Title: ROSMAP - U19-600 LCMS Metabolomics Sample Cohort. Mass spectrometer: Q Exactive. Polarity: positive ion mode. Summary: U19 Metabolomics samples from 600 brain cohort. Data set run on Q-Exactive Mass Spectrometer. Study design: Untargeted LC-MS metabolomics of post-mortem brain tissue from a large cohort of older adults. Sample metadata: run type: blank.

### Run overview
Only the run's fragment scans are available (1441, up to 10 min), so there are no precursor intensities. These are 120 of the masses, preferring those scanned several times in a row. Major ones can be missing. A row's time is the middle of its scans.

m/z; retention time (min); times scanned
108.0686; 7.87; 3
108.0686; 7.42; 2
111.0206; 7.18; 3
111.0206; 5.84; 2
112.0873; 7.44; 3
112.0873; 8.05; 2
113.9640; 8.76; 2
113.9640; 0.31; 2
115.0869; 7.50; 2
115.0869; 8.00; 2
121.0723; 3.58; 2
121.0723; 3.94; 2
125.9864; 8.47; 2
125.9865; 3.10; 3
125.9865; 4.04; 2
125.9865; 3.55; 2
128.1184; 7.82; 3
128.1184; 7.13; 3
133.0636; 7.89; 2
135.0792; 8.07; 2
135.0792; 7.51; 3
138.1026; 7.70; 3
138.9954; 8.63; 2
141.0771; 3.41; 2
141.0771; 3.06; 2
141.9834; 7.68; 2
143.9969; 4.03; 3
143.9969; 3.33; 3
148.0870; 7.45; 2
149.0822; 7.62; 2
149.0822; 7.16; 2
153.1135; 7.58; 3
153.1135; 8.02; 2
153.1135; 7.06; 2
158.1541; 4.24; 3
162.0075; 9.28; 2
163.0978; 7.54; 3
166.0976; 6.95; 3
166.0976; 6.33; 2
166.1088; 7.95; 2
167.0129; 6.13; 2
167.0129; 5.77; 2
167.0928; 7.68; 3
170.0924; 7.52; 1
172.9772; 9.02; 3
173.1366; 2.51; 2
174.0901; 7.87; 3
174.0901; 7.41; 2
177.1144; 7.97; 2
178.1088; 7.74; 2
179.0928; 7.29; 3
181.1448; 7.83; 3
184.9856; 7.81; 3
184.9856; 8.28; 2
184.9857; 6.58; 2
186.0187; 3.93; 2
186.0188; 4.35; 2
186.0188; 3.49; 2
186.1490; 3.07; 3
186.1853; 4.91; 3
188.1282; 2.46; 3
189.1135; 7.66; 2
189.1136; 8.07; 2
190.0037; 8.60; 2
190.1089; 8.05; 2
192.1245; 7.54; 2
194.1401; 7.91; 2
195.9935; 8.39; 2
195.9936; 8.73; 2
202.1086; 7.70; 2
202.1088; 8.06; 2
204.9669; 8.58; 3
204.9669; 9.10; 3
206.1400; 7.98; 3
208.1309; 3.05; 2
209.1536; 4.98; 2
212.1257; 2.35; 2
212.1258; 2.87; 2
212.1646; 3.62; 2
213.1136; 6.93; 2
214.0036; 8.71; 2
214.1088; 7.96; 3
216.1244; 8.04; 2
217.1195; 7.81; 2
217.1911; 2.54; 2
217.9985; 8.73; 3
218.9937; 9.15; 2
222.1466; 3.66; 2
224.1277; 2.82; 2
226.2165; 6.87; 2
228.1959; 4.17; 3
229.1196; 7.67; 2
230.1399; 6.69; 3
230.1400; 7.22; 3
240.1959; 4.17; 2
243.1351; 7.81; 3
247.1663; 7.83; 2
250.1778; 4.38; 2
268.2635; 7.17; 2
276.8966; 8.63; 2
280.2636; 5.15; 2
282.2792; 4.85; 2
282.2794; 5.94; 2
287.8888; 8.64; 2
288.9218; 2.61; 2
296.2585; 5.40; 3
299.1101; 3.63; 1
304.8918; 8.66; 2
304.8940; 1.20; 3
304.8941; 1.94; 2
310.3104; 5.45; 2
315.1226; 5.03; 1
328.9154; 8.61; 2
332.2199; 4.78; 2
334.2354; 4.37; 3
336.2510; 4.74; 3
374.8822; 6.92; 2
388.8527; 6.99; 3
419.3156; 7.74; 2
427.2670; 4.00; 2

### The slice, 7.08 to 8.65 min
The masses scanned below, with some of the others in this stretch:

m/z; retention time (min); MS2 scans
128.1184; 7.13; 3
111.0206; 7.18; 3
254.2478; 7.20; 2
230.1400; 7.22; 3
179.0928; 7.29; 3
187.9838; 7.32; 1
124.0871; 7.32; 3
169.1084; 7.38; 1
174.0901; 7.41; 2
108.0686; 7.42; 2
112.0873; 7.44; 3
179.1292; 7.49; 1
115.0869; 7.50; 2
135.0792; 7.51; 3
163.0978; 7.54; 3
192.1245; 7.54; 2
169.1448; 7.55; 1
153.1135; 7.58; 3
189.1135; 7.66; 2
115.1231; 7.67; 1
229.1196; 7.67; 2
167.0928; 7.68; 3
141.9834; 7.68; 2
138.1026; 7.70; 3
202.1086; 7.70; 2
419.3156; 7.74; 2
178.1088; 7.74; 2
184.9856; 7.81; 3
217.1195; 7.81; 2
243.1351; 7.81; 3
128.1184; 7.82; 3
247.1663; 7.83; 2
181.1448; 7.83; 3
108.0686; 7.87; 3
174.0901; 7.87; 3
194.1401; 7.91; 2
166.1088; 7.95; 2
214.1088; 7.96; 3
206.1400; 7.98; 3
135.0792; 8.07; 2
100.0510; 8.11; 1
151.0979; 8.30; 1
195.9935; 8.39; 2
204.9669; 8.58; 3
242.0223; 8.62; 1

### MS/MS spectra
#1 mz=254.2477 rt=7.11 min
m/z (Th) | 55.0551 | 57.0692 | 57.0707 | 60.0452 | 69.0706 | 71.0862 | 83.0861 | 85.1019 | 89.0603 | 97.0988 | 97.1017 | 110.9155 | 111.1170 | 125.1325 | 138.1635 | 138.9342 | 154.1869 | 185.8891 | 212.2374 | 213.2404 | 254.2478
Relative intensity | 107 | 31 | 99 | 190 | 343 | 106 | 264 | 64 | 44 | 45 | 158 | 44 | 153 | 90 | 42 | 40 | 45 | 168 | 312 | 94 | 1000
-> Ion C16H32NO+, likely [M+H]+ of C16H31NO; structure open.
Peak assignments: 55.0551: C4H7+ (loss of C12H25NO); 57.0692: C4H9+ (loss of C12H23NO); 57.0707: C4H9+ (loss of C12H23NO); 60.0452: C2H6NO+ (loss of C14H26); 69.0706: C5H9+ (loss of C11H23NO); 71.0862: C5H11+ (loss of C11H21NO); 83.0861: C6H11+ (loss of C10H21NO); 85.1019: C6H13+ (loss of C10H19NO); 97.1017: C7H13+ (loss of C9H19NO); 111.1170: C8H15+ (loss of C8H17NO); 125.1325: C9H17+ (loss of C7H15NO); 212.2374: C14H30N+ (loss of C2H2O); 254.2478: precursor

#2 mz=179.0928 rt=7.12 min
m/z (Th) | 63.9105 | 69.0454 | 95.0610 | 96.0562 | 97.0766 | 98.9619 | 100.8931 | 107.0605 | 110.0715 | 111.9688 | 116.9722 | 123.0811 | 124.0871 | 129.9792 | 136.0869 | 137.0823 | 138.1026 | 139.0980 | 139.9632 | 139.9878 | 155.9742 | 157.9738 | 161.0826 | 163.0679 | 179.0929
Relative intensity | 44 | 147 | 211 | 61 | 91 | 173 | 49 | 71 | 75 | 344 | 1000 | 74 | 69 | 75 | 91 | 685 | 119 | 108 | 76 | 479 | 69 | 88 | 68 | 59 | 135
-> The ion is C8H11N4O+. This scan alone may not settle the call. Much of the strong signal is not assigned to this ion.

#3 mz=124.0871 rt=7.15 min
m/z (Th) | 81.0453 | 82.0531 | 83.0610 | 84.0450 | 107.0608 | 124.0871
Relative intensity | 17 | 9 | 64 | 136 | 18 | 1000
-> The ion is C6H10N3+.

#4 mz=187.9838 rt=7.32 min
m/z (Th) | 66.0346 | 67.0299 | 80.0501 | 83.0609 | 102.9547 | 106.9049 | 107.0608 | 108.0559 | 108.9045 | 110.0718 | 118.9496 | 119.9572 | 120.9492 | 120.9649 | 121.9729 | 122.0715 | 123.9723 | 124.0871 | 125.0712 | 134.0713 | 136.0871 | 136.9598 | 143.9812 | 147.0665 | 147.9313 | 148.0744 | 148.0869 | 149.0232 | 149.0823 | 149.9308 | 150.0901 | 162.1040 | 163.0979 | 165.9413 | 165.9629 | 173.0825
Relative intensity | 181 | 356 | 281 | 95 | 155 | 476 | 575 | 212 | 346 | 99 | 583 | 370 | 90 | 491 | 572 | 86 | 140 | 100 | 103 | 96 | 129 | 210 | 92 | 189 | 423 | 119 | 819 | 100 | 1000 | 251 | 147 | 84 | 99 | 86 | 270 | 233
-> Likely inorganic or metal-containing ion. This scan alone may not settle the call.

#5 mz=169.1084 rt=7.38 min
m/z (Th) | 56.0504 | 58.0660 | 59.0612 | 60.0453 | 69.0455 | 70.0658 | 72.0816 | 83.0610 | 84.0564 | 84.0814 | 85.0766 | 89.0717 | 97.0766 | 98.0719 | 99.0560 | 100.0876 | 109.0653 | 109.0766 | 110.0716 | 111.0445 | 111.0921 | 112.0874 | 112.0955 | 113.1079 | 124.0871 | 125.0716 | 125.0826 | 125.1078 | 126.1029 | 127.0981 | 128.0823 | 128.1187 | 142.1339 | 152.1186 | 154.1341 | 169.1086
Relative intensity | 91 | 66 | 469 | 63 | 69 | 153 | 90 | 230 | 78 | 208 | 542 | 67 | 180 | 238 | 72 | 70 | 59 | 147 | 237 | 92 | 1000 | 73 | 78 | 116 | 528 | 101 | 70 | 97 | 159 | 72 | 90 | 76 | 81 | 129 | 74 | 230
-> The ion is C7H13N4O+.
Peak assignments: 56.0504: C3H6N+ (loss of C4H7N3O); 58.0660: C3H8N+ (loss of C4H5N3O); 59.0612: C2H7N2+ (loss of C5H6N2O); 60.0453: C2H6NO+ (loss of C5H7N3); 69.0455: C3H5N2+ (loss of C4H8N2O); 70.0658: C4H8N+ (loss of C3H5N3O); 72.0816: C4H10N+ (loss of C3H3N3O); 83.0610: C4H7N2+ (loss of C3H6N2O); 84.0564: C3H6N3+ (loss of C4H7NO); 84.0814: C5H10N+ (loss of C2H3N3O); 85.0766: C4H9N2+ (loss of C3H4N2O); 89.0717: C3H9N2O+ (loss of C4H4N2); 97.0766: C5H9N2+ (loss of C2H4N2O); 98.0719: C4H8N3+ (loss of C3H5NO); 99.0560: C4H7N2O+ (loss of C3H6N2); 100.0876: C4H10N3+ (loss of C3H3NO); 109.0766: C6H9N2+ (loss of CH4N2O); 110.0716: C5H8N3+ (loss of C2H5NO); 111.0921: C6H11N2+ (loss of CH2N2O); 112.0874: C5H10N3+ (loss of C2H3NO); 113.1079: C6H13N2+ (loss of CN2O); 124.0871: C6H10N3+ (loss of CH3NO); 125.0716: C6H9N2O+ (loss of CH4N2); 125.0826: C5H9N4+ (loss of C2H4O); 126.1029: C6H12N3+ (loss of HNCO); 127.0981: C5H11N4+ (loss of C2H2O); 128.0823: C5H10N3O+ (loss of C2H3N); 169.1086: precursor

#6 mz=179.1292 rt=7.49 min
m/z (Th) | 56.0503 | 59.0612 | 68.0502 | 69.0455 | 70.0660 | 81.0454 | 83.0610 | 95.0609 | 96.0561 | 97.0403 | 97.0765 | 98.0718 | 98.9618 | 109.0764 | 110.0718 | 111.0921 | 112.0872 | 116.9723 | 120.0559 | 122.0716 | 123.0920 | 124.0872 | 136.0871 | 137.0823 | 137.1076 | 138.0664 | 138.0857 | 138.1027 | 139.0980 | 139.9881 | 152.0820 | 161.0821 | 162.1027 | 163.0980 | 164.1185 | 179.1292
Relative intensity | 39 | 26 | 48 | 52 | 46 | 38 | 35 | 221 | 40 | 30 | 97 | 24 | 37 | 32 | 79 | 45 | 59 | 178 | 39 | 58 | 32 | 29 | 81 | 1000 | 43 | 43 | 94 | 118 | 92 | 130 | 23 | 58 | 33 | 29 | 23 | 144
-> Ion C9H15N4+, likely [M+H]+ of C9H14N4; structure open.
Peak assignments: 68.0502: C4H6N+ (loss of C5H9N3); 69.0455: C3H5N2+ (loss of C6H10N2); 70.0660: C4H8N+ (loss of C5H7N3); 95.0609: C5H7N2+ (loss of C4H8N2); 96.0561: C4H6N3+ (loss of C5H9N); 97.0765: C5H9N2+ (loss of C4H6N2); 110.0718: C5H8N3+ (loss of C4H7N); 111.0921: C6H11N2+ (loss of C3H4N2); 112.0872: C5H10N3+ (loss of C4H5N); 122.0716: C6H8N3+ (loss of C3H7N); 136.0871: C7H10N3+ (loss of C2H5N); 137.0823: C6H9N4+ (loss of C3H6); 137.1076: C8H13N2+ (loss of CH2N2); 138.1027: C7H12N3+ (loss of C2H3N); 139.0980: C6H11N4+ (loss of C3H4); 179.1292: precursor

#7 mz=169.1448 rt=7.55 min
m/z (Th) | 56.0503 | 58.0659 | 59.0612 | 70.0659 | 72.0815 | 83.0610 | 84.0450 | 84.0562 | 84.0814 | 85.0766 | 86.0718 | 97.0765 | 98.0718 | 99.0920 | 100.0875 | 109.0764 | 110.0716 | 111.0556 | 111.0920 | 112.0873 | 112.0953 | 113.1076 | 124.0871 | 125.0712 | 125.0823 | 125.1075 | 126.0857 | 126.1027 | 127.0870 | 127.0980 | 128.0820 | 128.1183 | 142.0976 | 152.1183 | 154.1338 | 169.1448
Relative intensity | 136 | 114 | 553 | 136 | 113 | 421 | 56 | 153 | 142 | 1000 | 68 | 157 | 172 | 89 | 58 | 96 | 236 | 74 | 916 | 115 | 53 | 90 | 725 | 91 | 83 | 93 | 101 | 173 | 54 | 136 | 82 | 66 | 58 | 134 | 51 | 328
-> The ion is C8H17N4+.
Peak assignments: 56.0503: C3H6N+ (loss of C5H11N3); 58.0659: C3H8N+ (loss of C5H9N3); 59.0612: C2H7N2+ (loss of C6H10N2); 70.0659: C4H8N+ (loss of C4H9N3); 72.0815: C4H10N+ (loss of C4H7N3); 83.0610: C4H7N2+ (loss of C4H10N2); 84.0562: C3H6N3+ (loss of C5H11N); 84.0814: C5H10N+ (loss of C3H7N3); 85.0766: C4H9N2+ (loss of C4H8N2); 86.0718: C3H8N3+ (loss of C5H9N); 97.0765: C5H9N2+ (loss of C3H8N2); 98.0718: C4H8N3+ (loss of C4H9N); 99.0920: C5H11N2+ (loss of C3H6N2); 100.0875: C4H10N3+ (loss of C4H7N); 109.0764: C6H9N2+ (loss of C2H8N2); 110.0716: C5H8N3+ (loss of C3H9N); 111.0920: C6H11N2+ (loss of C2H6N2); 112.0873: C5H10N3+ (loss of C3H7N); 113.1076: C6H13N2+ (loss of C2H4N2); 124.0871: C6H10N3+ (loss of C2H7N); 125.0823: C5H9N4+ (loss of C3H8); 125.1075: C7H13N2+ (loss of CH4N2); 126.1027: C6H12N3+ (loss of C2H5N); 127.0980: C5H11N4+ (loss of C3H6); 128.1183: C6H14N3+ (loss of C2H3N); 152.1183: C8H14N3+ (loss of NH3); 169.1448: precursor

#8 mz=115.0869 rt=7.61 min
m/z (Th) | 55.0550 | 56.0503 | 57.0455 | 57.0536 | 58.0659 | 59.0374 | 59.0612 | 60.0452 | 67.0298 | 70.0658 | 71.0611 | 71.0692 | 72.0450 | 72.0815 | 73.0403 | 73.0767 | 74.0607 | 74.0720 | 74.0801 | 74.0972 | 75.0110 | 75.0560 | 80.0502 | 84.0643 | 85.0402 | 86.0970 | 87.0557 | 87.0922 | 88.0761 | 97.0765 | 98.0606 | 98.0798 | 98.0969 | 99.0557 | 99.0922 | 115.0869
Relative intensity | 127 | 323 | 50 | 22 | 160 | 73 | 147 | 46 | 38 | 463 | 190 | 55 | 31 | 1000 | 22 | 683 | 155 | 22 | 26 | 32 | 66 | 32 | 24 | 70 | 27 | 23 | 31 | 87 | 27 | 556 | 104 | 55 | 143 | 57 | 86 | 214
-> Ion C5H11N2O+, likely [M+H]+ of C5H10N2O; structure open.
Peak assignments: 55.0550: C4H7+ (loss of CH4N2O); 56.0503: C3H6N+ (loss of C2H5NO); 57.0455: C2H5N2+ (loss of C3H6O); 58.0659: C3H8N+ (loss of C2H3NO); 59.0612: C2H7N2+ (loss of C3H4O); 60.0452: C2H6NO+ (loss of C3H5N); 70.0658: C4H8N+ (loss of CH3NO); 71.0611: C3H7N2+ (loss of C2H4O); 72.0815: C4H10N+ (loss of HNCO); 73.0767: C3H9N2+ (loss of C2H2O); 74.0607: C3H8NO+ (loss of C2H3N); 87.0922: C4H11N2+ (loss of CO); 97.0765: C5H9N2+ (loss of H2O); 98.0606: C5H8NO+ (loss of NH3); 99.0557: C4H7N2O+ (loss of CH4); 115.0869: precursor

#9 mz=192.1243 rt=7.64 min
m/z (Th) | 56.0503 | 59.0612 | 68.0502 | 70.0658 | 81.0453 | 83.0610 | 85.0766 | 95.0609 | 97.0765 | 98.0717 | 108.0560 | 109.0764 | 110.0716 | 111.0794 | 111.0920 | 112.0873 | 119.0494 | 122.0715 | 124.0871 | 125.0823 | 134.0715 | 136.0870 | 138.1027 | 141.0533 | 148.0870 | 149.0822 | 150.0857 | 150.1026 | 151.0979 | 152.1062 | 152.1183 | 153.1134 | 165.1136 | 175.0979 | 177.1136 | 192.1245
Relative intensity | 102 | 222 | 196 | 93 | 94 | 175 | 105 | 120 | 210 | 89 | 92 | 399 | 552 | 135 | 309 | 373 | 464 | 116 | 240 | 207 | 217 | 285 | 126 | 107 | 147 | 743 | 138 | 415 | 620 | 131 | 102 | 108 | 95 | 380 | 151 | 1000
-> Ion formula probably C9H14N5+.
Peak assignments: 56.0503: C3H6N+ (loss of C6H8N4); 59.0612: C2H7N2+ (loss of C7H7N3); 68.0502: C4H6N+ (loss of C5H8N4); 70.0658: C4H8N+ (loss of C5H6N4); 81.0453: C4H5N2+ (loss of C5H9N3); 83.0610: C4H7N2+ (loss of C5H7N3); 85.0766: C4H9N2+ (loss of C5H5N3); 95.0609: C5H7N2+ (loss of C4H7N3); 97.0765: C5H9N2+ (loss of C4H5N3); 98.0717: C4H8N3+ (loss of C5H6N2); 108.0560: C5H6N3+ (loss of C4H8N2); 109.0764: C6H9N2+ (loss of C3H5N3); 110.0716: C5H8N3+ (loss of C4H6N2); 111.0920: C6H11N2+ (loss of C3H3N3); 112.0873: C5H10N3+ (loss of C4H4N2); 122.0715: C6H8N3+ (loss of C3H6N2); 124.0871: C6H10N3+ (loss of C3H4N2); 125.0823: C5H9N4+ (loss of C4H5N); 134.0715: C7H8N3+ (loss of C2H6N2); 136.0870: C7H10N3+ (loss of C2H4N2); 138.1027: C7H12N3+ (loss of C2H2N2); 148.0870: C8H10N3+ (loss of CH4N2); 149.0822: C7H9N4+ (loss of C2H5N); 150.1026: C8H12N3+ (loss of CH2N2); 151.0979: C7H11N4+ (loss of C2H3N); 152.1183: C8H14N3+ (loss of CN2); 153.1134: C7H13N4+ (loss of C2HN); 165.1136: C8H13N4+ (loss of HCN); 175.0979: C9H11N4+ (loss of NH3); 192.1245: precursor

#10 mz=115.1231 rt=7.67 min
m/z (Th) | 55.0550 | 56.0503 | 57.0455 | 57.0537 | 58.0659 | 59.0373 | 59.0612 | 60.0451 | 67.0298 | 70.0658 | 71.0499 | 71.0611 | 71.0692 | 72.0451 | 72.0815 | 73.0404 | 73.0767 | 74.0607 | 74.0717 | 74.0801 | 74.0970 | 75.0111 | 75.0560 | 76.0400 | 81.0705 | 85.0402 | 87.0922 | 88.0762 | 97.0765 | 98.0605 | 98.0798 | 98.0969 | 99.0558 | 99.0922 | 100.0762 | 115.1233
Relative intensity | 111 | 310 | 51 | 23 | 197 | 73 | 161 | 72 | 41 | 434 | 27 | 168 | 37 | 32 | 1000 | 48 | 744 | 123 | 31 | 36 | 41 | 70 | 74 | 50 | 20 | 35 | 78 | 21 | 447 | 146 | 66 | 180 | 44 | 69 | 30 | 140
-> Ion C6H15N2+, likely [M+H]+ of C6H14N2; structure open.
Peak assignments: 55.0550: C4H7+ (loss of C2H8N2); 56.0503: C3H6N+ (loss of C3H9N); 57.0455: C2H5N2+ (loss of C4H10); 58.0659: C3H8N+ (loss of C3H7N); 59.0612: C2H7N2+ (loss of C4H8); 70.0658: C4H8N+ (loss of C2H7N); 71.0611: C3H7N2+ (loss of C3H8); 72.0815: C4H10N+ (loss of C2H5N); 73.0767: C3H9N2+ (loss of C3H6); 74.0970: C4H12N+ (loss of C2H3N); 87.0922: C4H11N2+ (loss of C2H4); 98.0969: C6H12N+ (loss of NH3); 99.0922: C5H11N2+ (loss of CH4); 115.1233: precursor

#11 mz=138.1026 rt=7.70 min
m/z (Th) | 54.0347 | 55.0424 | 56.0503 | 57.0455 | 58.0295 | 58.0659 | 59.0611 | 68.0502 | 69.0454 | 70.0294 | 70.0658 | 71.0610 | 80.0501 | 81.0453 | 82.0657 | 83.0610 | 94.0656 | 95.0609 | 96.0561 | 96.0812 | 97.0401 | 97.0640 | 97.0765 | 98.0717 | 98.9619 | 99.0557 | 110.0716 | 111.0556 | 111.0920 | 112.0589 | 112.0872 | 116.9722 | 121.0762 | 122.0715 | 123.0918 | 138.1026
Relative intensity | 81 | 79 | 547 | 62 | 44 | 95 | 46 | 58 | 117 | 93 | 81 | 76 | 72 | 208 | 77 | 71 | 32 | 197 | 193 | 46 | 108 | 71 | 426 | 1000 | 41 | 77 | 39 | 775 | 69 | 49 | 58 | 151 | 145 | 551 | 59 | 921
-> The ion is C7H12N3+.
Peak assignments: 54.0347: C3H4N+ (loss of C4H8N2); 56.0503: C3H6N+ (loss of C4H6N2); 57.0455: C2H5N2+ (loss of C5H7N); 58.0659: C3H8N+ (loss of C4H4N2); 59.0611: C2H7N2+ (loss of C5H5N); 68.0502: C4H6N+ (loss of C3H6N2); 69.0454: C3H5N2+ (loss of C4H7N); 70.0658: C4H8N+ (loss of C3H4N2); 71.0610: C3H7N2+ (loss of C4H5N); 80.0501: C5H6N+ (loss of C2H6N2); 81.0453: C4H5N2+ (loss of C3H7N); 82.0657: C5H8N+ (loss of C2H4N2); 83.0610: C4H7N2+ (loss of C3H5N); 95.0609: C5H7N2+ (loss of C2H5N); 96.0561: C4H6N3+ (loss of C3H6); 96.0812: C6H10N+ (loss of CH2N2); 97.0765: C5H9N2+ (loss of C2H3N); 98.0717: C4H8N3+ (loss of C3H4); 111.0920: C6H11N2+ (loss of HCN); 112.0872: C5H10N3+ (loss of C2H2); 121.0762: C7H9N2+ (loss of NH3); 122.0715: C6H8N3+ (loss of CH4); 138.1026: precursor

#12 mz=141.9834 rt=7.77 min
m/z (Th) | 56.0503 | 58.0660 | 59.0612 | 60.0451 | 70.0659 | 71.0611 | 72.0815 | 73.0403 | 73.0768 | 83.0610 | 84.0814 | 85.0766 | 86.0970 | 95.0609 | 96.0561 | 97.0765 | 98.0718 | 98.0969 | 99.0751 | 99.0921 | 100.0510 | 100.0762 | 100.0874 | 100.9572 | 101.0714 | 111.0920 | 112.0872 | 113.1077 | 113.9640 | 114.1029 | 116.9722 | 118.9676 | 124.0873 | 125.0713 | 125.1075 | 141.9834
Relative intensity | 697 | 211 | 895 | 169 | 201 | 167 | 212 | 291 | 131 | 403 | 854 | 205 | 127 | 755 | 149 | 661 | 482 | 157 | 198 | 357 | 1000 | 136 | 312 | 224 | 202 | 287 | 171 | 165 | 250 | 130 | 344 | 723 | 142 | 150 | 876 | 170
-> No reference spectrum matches. Formula: undetermined.

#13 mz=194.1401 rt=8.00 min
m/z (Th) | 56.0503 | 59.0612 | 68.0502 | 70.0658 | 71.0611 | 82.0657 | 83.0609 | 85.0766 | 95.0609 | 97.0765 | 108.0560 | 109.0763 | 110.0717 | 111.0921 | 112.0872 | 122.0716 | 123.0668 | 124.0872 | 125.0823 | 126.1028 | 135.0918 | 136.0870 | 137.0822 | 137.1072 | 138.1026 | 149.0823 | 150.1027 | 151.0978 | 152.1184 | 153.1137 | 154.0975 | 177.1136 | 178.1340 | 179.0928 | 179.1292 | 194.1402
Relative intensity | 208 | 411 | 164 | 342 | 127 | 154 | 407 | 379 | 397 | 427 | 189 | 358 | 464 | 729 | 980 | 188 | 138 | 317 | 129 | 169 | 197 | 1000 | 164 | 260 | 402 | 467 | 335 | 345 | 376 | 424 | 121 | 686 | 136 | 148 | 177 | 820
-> The ion is C9H16N5+.
Peak assignments: 56.0503: C3H6N+ (loss of C6H10N4); 59.0612: C2H7N2+ (loss of C7H9N3); 68.0502: C4H6N+ (loss of C5H10N4); 70.0658: C4H8N+ (loss of C5H8N4); 71.0611: C3H7N2+ (loss of C6H9N3); 82.0657: C5H8N+ (loss of C4H8N4); 83.0609: C4H7N2+ (loss of C5H9N3); 85.0766: C4H9N2+ (loss of C5H7N3); 95.0609: C5H7N2+ (loss of C4H9N3); 97.0765: C5H9N2+ (loss of C4H7N3); 108.0560: C5H6N3+ (loss of C4H10N2); 109.0763: C6H9N2+ (loss of C3H7N3); 110.0717: C5H8N3+ (loss of C4H8N2); 111.0921: C6H11N2+ (loss of C3H5N3); 112.0872: C5H10N3+ (loss of C4H6N2); 122.0716: C6H8N3+ (loss of C3H8N2); 123.0668: C5H7N4+ (loss of C4H9N); 124.0872: C6H10N3+ (loss of C3H6N2); 125.0823: C5H9N4+ (loss of C4H7N); 126.1028: C6H12N3+ (loss of C3H4N2); 135.0918: C8H11N2+ (loss of CH5N3); 136.0870: C7H10N3+ (loss of C2H6N2); 137.0822: C6H9N4+ (loss of C3H7N); 137.1072: C8H13N2+ (loss of CH3N3); 138.1026: C7H12N3+ (loss of C2H4N2); 149.0823: C7H9N4+ (loss of C2H7N); 150.1027: C8H12N3+ (loss of CH4N2); 151.0978: C7H11N4+ (loss of C2H5N); 152.1184: C8H14N3+ (loss of CH2N2); 153.1137: C7H13N4+ (loss of C2H3N); 194.1402: precursor

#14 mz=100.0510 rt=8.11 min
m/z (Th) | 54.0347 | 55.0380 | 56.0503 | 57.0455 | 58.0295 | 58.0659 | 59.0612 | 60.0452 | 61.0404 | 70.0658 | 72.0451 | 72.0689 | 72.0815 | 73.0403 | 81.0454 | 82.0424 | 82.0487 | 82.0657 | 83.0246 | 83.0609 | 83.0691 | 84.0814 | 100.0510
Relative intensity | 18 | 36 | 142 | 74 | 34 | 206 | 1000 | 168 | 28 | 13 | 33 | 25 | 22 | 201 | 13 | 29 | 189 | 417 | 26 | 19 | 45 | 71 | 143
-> Ion formula probably C3H6N3O+. This spectrum alone may not be enough to confirm it. Much of the strong signal is not assigned to this ion.

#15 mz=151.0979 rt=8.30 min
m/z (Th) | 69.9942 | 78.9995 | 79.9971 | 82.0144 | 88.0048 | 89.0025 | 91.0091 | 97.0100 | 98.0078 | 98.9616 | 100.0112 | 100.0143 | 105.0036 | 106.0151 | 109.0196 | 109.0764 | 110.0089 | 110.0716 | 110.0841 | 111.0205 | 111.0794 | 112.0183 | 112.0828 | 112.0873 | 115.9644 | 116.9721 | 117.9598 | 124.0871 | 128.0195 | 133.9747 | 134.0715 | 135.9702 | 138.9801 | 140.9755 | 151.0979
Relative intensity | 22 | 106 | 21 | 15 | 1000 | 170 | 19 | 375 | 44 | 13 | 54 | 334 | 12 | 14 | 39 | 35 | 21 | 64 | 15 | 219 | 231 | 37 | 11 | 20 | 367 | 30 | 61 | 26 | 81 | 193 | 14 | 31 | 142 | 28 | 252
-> The ion is C7H11N4+. This scan alone may not settle the call. Much of the strong signal is not assigned to this ion.

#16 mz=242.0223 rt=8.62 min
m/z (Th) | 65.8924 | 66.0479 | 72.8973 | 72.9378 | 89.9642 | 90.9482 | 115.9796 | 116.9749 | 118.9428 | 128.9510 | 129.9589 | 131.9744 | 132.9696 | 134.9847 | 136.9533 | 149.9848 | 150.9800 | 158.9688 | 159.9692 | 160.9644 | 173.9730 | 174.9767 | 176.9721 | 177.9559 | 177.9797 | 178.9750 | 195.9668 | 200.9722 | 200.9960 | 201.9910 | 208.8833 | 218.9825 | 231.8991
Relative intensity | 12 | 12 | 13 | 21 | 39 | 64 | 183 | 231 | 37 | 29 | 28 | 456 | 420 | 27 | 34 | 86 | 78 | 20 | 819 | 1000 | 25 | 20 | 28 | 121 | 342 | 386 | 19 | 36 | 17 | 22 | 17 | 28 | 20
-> Likely inorganic or metal-containing ion.

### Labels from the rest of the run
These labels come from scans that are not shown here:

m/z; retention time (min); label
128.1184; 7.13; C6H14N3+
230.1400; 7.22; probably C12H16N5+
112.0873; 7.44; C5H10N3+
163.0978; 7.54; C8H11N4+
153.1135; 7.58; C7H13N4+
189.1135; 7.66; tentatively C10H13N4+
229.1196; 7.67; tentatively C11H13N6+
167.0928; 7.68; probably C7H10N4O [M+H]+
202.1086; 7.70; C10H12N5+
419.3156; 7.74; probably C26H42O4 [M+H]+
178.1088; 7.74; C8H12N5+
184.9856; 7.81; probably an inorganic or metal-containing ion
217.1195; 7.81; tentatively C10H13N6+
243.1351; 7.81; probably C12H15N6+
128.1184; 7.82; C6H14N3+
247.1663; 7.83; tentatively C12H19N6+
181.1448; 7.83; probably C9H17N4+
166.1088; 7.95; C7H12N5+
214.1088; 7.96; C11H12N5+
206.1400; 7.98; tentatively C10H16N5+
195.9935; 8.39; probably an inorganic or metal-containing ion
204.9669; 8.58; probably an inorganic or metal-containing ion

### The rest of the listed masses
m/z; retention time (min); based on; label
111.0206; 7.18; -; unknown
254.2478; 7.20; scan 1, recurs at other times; probably C16H31NO [M+H]+ (perhaps background, or a peak's tail)
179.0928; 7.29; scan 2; probably C8H11N4O+ (the spectrum may be mixed)
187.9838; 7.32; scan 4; probably an inorganic or metal-containing ion
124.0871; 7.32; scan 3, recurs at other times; probably C6H10N3+ (perhaps background, or a peak's tail)
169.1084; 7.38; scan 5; C7H13N4O+
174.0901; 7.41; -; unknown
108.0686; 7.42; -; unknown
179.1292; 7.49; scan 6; probably C9H14N4 [M+H]+
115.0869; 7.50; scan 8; probably C5H10N2O [M+H]+
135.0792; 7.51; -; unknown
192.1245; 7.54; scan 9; tentatively C9H14N5+
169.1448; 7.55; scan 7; C8H17N4+
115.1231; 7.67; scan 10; probably C6H14N2 [M+H]+
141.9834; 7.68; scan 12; unknown
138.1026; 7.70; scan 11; C7H12N3+
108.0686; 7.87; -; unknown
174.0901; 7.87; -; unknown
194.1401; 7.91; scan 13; C9H16N5+
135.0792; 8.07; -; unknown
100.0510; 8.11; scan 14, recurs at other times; tentatively C3H6N3O+ (the spectrum may be mixed) (perhaps background, or a peak's tail)
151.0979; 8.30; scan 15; probably C7H11N4+ (the spectrum may be mixed)
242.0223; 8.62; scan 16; probably an inorganic or metal-containing ion